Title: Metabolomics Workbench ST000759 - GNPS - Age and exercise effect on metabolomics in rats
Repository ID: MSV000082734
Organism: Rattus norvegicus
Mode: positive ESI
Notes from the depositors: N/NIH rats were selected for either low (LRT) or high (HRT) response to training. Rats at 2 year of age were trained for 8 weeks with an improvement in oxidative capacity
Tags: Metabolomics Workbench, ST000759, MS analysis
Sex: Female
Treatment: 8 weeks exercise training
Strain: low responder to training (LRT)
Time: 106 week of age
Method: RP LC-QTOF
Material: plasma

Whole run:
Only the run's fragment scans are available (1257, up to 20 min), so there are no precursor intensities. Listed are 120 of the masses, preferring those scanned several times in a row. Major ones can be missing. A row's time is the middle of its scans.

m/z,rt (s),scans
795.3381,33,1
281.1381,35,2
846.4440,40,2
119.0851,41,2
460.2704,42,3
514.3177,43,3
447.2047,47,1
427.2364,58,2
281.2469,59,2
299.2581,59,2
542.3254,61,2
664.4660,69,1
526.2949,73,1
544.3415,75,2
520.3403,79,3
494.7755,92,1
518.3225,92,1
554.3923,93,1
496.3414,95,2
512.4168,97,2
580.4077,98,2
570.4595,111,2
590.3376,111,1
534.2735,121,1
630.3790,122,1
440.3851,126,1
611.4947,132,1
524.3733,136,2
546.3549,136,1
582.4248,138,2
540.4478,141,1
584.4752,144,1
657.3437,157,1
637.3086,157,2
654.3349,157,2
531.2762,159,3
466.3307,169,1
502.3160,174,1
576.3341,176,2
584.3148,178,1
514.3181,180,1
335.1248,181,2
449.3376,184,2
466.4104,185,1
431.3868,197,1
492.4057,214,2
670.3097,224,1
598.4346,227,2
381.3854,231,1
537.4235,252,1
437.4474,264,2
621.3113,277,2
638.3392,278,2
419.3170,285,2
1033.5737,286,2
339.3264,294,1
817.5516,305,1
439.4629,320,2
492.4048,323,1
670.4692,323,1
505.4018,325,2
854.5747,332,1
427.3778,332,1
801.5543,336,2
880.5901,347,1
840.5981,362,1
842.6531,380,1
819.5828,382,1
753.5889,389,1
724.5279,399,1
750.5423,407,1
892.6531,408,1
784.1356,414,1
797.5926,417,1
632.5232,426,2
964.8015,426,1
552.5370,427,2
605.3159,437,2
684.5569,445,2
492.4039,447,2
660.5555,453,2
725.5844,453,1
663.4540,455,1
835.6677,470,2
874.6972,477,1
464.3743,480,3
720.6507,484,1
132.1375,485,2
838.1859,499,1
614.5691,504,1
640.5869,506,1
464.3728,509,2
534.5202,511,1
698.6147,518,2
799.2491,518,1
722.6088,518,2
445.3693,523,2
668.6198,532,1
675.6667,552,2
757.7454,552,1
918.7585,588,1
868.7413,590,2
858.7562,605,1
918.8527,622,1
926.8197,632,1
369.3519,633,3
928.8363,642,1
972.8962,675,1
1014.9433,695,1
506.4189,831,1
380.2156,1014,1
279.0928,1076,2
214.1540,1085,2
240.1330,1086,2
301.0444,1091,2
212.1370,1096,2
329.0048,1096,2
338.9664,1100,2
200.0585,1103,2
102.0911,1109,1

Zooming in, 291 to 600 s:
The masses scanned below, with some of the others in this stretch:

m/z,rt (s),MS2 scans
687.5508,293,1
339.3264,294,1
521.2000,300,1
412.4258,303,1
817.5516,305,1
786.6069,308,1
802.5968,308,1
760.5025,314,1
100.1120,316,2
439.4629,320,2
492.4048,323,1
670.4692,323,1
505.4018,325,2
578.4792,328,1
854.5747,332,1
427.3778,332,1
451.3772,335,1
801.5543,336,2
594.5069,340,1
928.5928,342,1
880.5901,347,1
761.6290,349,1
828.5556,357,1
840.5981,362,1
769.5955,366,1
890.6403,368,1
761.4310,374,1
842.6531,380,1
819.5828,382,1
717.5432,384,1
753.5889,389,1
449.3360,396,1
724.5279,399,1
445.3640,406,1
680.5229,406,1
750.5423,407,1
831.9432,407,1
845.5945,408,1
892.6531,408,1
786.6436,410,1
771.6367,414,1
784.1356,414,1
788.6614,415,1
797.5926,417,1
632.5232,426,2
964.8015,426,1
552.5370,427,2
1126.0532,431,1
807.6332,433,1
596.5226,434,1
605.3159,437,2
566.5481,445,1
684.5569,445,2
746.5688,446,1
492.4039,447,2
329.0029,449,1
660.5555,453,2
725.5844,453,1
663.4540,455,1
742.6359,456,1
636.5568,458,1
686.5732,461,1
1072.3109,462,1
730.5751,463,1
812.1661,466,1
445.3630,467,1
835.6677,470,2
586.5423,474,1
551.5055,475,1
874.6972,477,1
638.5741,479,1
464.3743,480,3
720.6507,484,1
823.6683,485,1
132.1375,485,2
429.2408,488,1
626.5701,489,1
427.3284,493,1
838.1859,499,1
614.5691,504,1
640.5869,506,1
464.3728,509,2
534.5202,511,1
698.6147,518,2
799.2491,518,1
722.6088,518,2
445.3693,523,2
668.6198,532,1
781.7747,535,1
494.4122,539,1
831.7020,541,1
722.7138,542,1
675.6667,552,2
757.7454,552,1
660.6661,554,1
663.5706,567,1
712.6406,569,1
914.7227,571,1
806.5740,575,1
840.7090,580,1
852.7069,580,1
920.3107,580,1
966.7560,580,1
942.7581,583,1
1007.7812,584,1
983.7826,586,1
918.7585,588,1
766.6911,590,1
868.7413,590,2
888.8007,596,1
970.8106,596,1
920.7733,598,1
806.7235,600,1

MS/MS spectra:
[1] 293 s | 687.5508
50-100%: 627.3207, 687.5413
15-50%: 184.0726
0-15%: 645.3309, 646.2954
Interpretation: Composition C38H76N2O6P+; not identified further.

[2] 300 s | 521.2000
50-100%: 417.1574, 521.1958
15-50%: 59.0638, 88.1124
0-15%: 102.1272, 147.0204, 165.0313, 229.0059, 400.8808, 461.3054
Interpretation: Small ions: 102.1272 C6H16N+, 88.1124 C5H14N+. No confident formula. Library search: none.

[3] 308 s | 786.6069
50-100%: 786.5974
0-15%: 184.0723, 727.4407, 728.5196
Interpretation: Ion formula probably C44H85NO8P+. A better scan would help confirm this.
Assigned peaks:
  728.5196 C40H75NO8P+ loss of C4H10
  786.5974 C44H85NO8P+ (precursor)

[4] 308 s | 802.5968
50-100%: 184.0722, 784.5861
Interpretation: Ion C44H85NO9P+, likely [M+H]+ of C44H84NO9P; structure open. Class: Glycerophospholipids.
Assigned peaks:
  784.5861 C44H83NO8P+ loss of H2O

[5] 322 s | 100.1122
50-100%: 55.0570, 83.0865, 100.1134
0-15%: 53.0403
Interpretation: Composition C6H14N+; not identified further. A better scan would help confirm this.

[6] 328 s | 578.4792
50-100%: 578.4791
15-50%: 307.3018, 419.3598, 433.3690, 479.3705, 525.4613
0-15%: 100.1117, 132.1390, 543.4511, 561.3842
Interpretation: Small ions: 132.1390 C7H18NO+, 100.1117 C6H14N+. No confident formula. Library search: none.

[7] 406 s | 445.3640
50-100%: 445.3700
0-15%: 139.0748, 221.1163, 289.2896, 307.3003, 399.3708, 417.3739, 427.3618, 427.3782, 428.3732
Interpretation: No confident formula. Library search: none.

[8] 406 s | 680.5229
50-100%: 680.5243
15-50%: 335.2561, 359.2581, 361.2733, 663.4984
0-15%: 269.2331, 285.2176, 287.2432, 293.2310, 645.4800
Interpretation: Ion C43H70NO5+, likely [M+NH4]+ of C43H66O5; structure open. Class: Glycerolipids.
Assigned peaks:
  293.2310 C15H33O5+
  359.2581 C23H35O3+
  361.2733 C23H37O3+
  663.4984 C43H67O5+ loss of NH3
  680.5243 C43H70NO5+ (precursor)

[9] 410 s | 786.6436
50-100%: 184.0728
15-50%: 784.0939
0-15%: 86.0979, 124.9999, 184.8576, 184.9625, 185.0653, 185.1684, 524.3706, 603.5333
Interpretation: Precursor ion composition C45H89NO7P+; no structure assigned.
Assigned peaks:
  124.9999 C2H6O4P+
  184.0728 C5H15NO4P+
  524.3706 C26H55NO7P+

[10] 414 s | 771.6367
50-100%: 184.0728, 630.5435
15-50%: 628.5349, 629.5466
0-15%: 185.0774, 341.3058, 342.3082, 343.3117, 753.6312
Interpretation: sphingomyelin; SM 39:2;O2; C44H87N2O6P; [M+H]+.
Assigned peaks:
  184.0728 C5H15NO4P+

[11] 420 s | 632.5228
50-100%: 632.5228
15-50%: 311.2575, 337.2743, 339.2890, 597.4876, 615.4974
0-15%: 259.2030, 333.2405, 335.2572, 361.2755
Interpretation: Ion C39H70NO5+, likely [M+NH4]+ of C39H66O5; structure open. Class: Glycerolipids.
Assigned peaks:
  311.2575 C19H35O3+
  335.2572 C21H35O3+
  337.2743 C21H37O3+
  339.2890 C21H39O3+
  361.2755 C23H37O3+
  597.4876 C39H65O4+ loss of H2O + NH3
  615.4974 C39H67O5+ loss of NH3
  632.5228 C39H70NO5+ (precursor)

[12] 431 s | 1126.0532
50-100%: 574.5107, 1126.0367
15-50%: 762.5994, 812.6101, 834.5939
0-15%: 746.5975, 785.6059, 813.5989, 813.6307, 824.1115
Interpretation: Composition C70H138N2NaO6+; not identified further. Another ion of the same compound would help confirm this. Some main peaks are unassigned, so the spectrum may be mixed.

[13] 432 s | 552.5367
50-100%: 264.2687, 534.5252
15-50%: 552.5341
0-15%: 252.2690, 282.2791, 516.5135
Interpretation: The fragments point to ceramide: Cer 18:1;O2/17:0, C35H69NO3, [M+H]+.
Assigned peaks:
  252.2690 C17H34N+
  264.2687 C18H34N+
  282.2791 C18H36NO+
  516.5135 C35H66NO+ loss of 2 H2O
  534.5252 C35H68NO2+ loss of H2O
  552.5341 C35H70NO3+ (precursor)

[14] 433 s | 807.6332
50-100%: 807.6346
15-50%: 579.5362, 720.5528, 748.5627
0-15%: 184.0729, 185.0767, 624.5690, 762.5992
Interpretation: [M+Na]+ of SM 40:2;O2, C45H89N2O6P.
Assigned peaks:
  748.5627 C42H80NNaO6P+ loss of C3H9N
  807.6346 C45H89N2NaO6P+ (precursor)

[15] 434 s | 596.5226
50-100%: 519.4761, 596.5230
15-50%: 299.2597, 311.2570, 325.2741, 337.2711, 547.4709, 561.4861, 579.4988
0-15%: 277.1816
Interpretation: [M+NH4]+ of DG 33:2, C36H66O5 (rule-based lipid annotation). Sum composition; the individual chains are not resolved.
Assigned peaks:
  277.1816 C17H25O3+
  299.2597 C18H35O3+
  311.2570 C19H35O3+
  325.2741 C20H37O3+
  519.4761 C34H63O3+ loss of C2H7NO2
  547.4709 C35H63O4+
  561.4861 C36H65O4+ loss of H2O + NH3
  579.4988 C36H67O5+ loss of NH3
  596.5230 C36H70NO5+ (precursor)

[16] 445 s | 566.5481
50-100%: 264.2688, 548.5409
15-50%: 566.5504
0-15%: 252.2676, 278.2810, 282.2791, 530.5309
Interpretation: Cer 18:1;O2/18:0, C36H71NO3, [M+H]+ (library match). (ceramide).
Assigned peaks:
  252.2676 C17H34N+
  264.2688 C18H34N+
  282.2791 C18H36NO+
  530.5309 C36H68NO+ loss of 2 H2O
  548.5409 C36H70NO2+ loss of H2O
  566.5504 C36H72NO3+ (precursor)

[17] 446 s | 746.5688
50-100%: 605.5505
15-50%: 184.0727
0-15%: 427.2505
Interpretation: Composition C41H81NO8P+; not identified further. Class: Glycerophospholipids.
Assigned peaks:
  184.0727 C5H15NO4P+
  605.5505 C39H73O4+ loss of C2H8NO4P

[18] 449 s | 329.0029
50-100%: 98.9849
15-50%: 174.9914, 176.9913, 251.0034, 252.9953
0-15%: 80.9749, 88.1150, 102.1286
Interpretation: No confident formula. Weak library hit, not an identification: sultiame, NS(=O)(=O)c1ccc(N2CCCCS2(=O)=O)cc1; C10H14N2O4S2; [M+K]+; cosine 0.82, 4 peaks.

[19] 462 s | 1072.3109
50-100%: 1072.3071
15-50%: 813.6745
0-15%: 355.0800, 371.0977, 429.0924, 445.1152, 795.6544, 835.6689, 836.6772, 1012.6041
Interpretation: Reads as siloxane background ion. A better scan would help confirm this.

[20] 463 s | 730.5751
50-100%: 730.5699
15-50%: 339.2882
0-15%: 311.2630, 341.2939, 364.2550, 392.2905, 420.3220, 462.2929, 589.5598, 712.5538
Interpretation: A weak lead: PE O-36:2, C41H80NO7P, [M+H]+.
Assigned peaks:
  311.2630 C22H33N+•
  339.2882 C21H39O3+
  392.2905 C20H43NO4P+
  420.3220 C22H47NO4P+
  589.5598 C39H73O3+ loss of C2H8NO4P
  730.5699 C41H81NO7P+ (precursor)

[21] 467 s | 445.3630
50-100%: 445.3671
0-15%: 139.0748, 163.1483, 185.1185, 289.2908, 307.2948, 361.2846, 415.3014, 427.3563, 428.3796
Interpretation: Small ions: 163.1483 C12H19+. No confident formula. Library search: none.

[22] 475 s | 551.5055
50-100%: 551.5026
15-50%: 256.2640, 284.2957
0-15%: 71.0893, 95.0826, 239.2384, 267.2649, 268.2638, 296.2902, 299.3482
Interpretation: Ion formula probably C35H67O4+. This spectrum alone may not be enough to confirm it.

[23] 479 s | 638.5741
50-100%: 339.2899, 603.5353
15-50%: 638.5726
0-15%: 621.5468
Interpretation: Ion C39H76NO5+, likely [M+NH4]+ of C39H72O5; structure open. Class: Glycerolipids.
Assigned peaks:
  339.2899 C21H39O3+
  603.5353 C39H71O4+ loss of H2O + NH3
  621.5468 C39H73O5+ loss of NH3
  638.5726 C39H76NO5+ (precursor)

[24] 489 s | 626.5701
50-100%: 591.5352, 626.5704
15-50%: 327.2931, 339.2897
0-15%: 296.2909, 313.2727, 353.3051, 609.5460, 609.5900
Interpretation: Composition C38H76NO5+; not identified further. Class: Glycerolipids.
Assigned peaks:
  313.2727 C19H37O3+
  327.2931 C23H37N+•
  339.2897 C21H39O3+
  353.3051 C22H41O3+
  591.5352 C38H71O4+ loss of H2O + NH3
  609.5460 C38H73O5+ loss of NH3
  626.5704 C38H76NO5+ (precursor)

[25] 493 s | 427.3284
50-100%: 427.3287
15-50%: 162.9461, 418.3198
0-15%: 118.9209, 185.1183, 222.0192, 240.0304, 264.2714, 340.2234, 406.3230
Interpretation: No confident formula. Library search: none.

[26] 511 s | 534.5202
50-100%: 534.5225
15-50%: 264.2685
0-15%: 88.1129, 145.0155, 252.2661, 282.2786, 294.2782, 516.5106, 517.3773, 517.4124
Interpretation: Precursor loses H2O to 516.5106. Small ions: 88.1129 C5H14N+. No confident formula. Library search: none.

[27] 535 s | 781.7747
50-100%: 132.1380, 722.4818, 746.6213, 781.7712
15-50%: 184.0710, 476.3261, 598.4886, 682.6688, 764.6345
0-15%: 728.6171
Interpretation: Small ions: 132.1380 C7H18NO+. No confident formula. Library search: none.

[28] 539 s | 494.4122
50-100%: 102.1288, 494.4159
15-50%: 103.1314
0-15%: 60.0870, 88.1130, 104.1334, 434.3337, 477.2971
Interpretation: Small ions: 102.1288 C6H16N+, 88.1130 C5H14N+. No confident formula. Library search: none.

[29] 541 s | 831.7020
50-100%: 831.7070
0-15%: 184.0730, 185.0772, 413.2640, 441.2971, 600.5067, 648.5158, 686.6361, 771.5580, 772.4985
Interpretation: A weak lead: PC O-40:1, C48H96NO7P, [M+H]+. The selected precursor is its M+1 isotope peak.

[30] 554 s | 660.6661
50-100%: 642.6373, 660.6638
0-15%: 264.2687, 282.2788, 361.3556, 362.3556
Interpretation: Ion formula probably C44H86NO2+. A better scan would help confirm this.

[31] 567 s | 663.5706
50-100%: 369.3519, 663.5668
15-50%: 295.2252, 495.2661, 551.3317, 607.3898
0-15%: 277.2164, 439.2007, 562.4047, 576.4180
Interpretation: Ion C45H75O3+, likely [M+H]+ of C45H74O3; structure open. Class: Steroids and steroid derivatives.
Assigned peaks:
  277.2164 C18H29O2+
  295.2252 C18H31O3+
  369.3519 C27H45+
  663.5668 C45H75O3+ (precursor)

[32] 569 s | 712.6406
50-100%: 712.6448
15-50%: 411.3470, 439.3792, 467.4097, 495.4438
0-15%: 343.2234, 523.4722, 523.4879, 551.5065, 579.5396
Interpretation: Composition C43H86NO6+; not identified further. Class: Glycerolipids.
Assigned peaks:
  411.3470 C25H47O4+
  439.3792 C27H51O4+
  467.4097 C29H55O4+
  495.4438 C31H59O4+
  523.4722 C33H63O4+ loss of C10H23NO2
  551.5065 C35H67O4+ loss of C8H19NO2
  579.5396 C40H69NO+•
  712.6448 C43H86NO6+ (precursor)

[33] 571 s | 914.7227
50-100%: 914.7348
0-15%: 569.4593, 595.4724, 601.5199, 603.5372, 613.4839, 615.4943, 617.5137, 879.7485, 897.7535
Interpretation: Level 3: TG 56:11 | C59H92O6 | [M+NH4]+.
Assigned peaks:
  569.4593 C37H61O4+
  595.4724 C39H63O4+
  601.5199 C39H69O4+
  603.5372 C39H71O4+
  613.4839 C39H65O5+
  617.5137 C39H69O5+
  914.7348 C59H96NO6+ (precursor)

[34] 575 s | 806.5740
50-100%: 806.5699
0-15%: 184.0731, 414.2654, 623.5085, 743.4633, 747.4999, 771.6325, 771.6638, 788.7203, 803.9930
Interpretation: Ion C46H81NO8P+, likely [M+H]+ of C46H80NO8P; structure open. Class: Glycerophospholipids.
Assigned peaks:
  184.0731 C5H15NO4P+
  414.2654 C25H36NO4+
  747.4999 C43H72O8P+ loss of C3H9N
  806.5699 C46H81NO8P+ (precursor)

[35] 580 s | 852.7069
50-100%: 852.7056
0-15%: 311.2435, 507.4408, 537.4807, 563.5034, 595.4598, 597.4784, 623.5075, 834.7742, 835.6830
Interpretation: Ion formula probably C54H94NO6+. Class: Glycerolipids.
Assigned peaks:
  507.4408 C32H59O4+
  563.5034 C36H67O4+
  595.4598 C38H61NO4+•
  597.4784 C38H63NO4+•
  623.5075 C41H67O4+
  835.6830 C54H91O6+ loss of NH3
  852.7056 C54H94NO6+ (precursor)

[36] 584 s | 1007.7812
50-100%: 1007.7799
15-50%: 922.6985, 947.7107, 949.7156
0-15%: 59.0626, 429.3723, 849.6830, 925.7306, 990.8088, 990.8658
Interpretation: Composition C65H103N2O6+; not identified further. Another ion of the same compound would help confirm this.
Assigned peaks:
  429.3723 C29H49O2+
  849.6830 C57H89N2O3+ loss of C8H14O3
  922.6985 C60H92NO6+ loss of C5H11N
  925.7306 C61H97O6+ loss of C4H6N2
  947.7107 C63H95O6+ loss of C2H8N2
  949.7156 C62H95NO6+•
  1007.7799 C65H103N2O6+ (precursor)

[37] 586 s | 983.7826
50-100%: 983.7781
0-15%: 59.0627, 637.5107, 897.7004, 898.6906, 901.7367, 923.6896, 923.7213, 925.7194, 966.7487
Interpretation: Composition C63H103N2O6+; not identified further. Another ion of the same compound would help confirm this.
Assigned peaks:
  637.5107 C44H65N2O+
  897.7004 C59H93O6+ loss of C4H10N2
  898.6906 C58H92NO6+ loss of C5H11N
  901.7367 C58H97N2O5+ loss of C5H6O
  923.7213 C60H95N2O5+ loss of C3H8O
  925.7194 C60H95NO6+•
  983.7781 C63H103N2O6+ (precursor)

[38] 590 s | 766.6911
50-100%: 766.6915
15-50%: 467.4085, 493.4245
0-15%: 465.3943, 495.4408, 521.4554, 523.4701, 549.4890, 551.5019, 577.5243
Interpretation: Composition C47H92NO6+; not identified further. Class: Glycerolipids.
Assigned peaks:
  465.3943 C29H53O4+
  467.4085 C29H55O4+
  493.4245 C31H57O4+
  495.4408 C31H59O4+
  521.4554 C33H61O4+
  523.4701 C33H63O4+
  549.4890 C35H65O4+
  551.5019 C35H67O4+
  766.6915 C47H92NO6+ (precursor)

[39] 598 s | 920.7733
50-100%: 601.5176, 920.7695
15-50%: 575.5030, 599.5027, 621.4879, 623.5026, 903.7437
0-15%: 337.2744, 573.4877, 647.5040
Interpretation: Lipid: TG 56:8 (C59H98O6, [M+NH4]+).
Assigned peaks:
  337.2744 C21H37O3+
  573.4877 C37H65O4+
  575.5030 C37H67O4+
  599.5027 C39H67O4+
  601.5176 C39H69O4+
  621.4879 C41H65O4+
  623.5026 C41H67O4+
  647.5040 C43H67O4+
  903.7437 C59H99O6+ loss of NH3
  920.7695 C59H102NO6+ (precursor)

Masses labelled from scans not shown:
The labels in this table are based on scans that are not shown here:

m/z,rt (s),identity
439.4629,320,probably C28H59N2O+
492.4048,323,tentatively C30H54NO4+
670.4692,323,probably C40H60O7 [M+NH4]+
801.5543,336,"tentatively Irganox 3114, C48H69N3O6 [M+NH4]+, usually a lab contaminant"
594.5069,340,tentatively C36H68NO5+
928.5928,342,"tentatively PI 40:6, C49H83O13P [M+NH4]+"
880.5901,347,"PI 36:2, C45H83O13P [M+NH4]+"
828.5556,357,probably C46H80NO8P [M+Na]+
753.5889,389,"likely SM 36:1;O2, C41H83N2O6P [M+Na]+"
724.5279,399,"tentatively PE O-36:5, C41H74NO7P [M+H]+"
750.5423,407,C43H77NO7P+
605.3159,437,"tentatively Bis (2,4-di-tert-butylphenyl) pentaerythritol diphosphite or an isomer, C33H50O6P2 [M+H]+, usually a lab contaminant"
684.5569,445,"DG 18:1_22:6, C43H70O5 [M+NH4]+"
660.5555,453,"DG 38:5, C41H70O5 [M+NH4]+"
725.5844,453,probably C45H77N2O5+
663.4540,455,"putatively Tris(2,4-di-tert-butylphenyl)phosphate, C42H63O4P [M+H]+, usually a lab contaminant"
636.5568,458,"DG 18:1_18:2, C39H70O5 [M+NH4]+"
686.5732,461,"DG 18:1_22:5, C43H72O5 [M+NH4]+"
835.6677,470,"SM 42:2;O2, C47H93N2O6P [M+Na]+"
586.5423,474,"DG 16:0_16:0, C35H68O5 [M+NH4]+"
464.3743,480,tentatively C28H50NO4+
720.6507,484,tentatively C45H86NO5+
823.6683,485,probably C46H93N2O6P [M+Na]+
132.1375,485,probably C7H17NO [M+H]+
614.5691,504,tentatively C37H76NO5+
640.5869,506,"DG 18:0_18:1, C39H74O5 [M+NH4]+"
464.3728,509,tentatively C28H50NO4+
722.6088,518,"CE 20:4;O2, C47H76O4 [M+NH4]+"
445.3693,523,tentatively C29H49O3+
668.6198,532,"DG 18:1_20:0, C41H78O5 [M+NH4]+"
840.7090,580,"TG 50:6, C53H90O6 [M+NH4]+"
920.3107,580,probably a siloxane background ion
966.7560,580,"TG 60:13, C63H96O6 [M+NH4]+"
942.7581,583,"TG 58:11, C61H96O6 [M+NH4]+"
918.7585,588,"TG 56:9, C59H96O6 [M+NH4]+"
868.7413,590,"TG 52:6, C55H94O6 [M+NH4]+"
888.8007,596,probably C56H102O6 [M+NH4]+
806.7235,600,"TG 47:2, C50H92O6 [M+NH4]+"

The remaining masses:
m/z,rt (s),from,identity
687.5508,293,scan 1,probably C38H76N2O6P+
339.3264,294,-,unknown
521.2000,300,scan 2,unknown
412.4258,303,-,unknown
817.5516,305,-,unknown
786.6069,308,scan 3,tentatively C44H85NO8P+
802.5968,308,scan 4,probably C44H84NO9P [M+H]+
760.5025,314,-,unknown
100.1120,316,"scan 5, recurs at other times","probably C6H14N+ (perhaps background, or a peak's tail)"
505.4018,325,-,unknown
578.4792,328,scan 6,unknown
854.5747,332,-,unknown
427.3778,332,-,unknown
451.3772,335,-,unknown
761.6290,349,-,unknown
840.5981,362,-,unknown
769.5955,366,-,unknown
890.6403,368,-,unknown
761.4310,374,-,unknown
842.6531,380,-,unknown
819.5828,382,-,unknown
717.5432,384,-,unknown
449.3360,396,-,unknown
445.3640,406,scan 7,unknown
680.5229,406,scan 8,probably C43H66O5 [M+NH4]+
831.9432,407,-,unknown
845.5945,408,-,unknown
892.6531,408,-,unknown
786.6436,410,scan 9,C45H89NO7P+
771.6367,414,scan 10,"SM 39:2;O2, C44H87N2O6P [M+H]+"
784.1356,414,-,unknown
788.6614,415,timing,probably [M+NH4]+ of the molecule that gives 771.6367 (SM 39:2;O2)
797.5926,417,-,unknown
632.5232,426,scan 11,probably C39H66O5 [M+NH4]+
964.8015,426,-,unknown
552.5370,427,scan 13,"Cer 18:1;O2/17:0, C35H69NO3 [M+H]+"
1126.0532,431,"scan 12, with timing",probably [2M+Na]+ of the molecule that gives 552.5370 (Cer 18:1;O2/17:0)
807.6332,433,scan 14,"SM 40:2;O2, C45H89N2O6P [M+Na]+"
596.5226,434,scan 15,"DG 33:2, C36H66O5 [M+NH4]+"
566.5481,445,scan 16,"putatively Cer 18:1;O2/18:0, C36H71NO3 [M+H]+"
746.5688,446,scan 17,C41H81NO8P+
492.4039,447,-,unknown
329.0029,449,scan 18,unknown
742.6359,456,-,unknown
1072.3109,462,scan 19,probably a siloxane background ion
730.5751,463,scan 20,"tentatively PE O-36:2, C41H80NO7P [M+H]+"
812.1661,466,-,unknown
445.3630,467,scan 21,unknown
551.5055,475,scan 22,tentatively C35H67O4+
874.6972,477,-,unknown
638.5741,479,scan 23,probably C39H72O5 [M+NH4]+
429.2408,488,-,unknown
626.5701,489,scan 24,C38H76NO5+
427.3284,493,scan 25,unknown
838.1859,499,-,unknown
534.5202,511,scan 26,unknown
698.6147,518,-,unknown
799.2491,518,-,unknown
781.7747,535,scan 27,unknown
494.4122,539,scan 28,unknown
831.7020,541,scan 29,perhaps an isotope peak of C48H97NO7P+
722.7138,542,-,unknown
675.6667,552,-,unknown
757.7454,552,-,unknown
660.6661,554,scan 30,tentatively C44H86NO2+
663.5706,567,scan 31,probably C45H74O3 [M+H]+
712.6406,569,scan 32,C43H86NO6+
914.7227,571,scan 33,"TG 56:11, C59H92O6 [M+NH4]+"
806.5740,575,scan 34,probably C46H80NO8P [M+H]+
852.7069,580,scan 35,tentatively C54H94NO6+
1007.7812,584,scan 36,probably C65H103N2O6+
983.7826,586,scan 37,probably C63H103N2O6+
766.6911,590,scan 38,C47H92NO6+
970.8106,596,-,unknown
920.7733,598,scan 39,"TG 56:8, C59H98O6 [M+NH4]+"

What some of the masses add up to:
- At 414 s, 2 masses probably come from one molecule, SM 39:2;O2 (C44H87N2O6P): 771.6367 [M+H]+ and 788.6614 [M+NH4]+.
- At 427 s, 2 masses probably come from one molecule, Cer 18:1;O2/17:0 (C35H69NO3): 552.5370 [M+H]+ and 1126.0532 [2M+Na]+.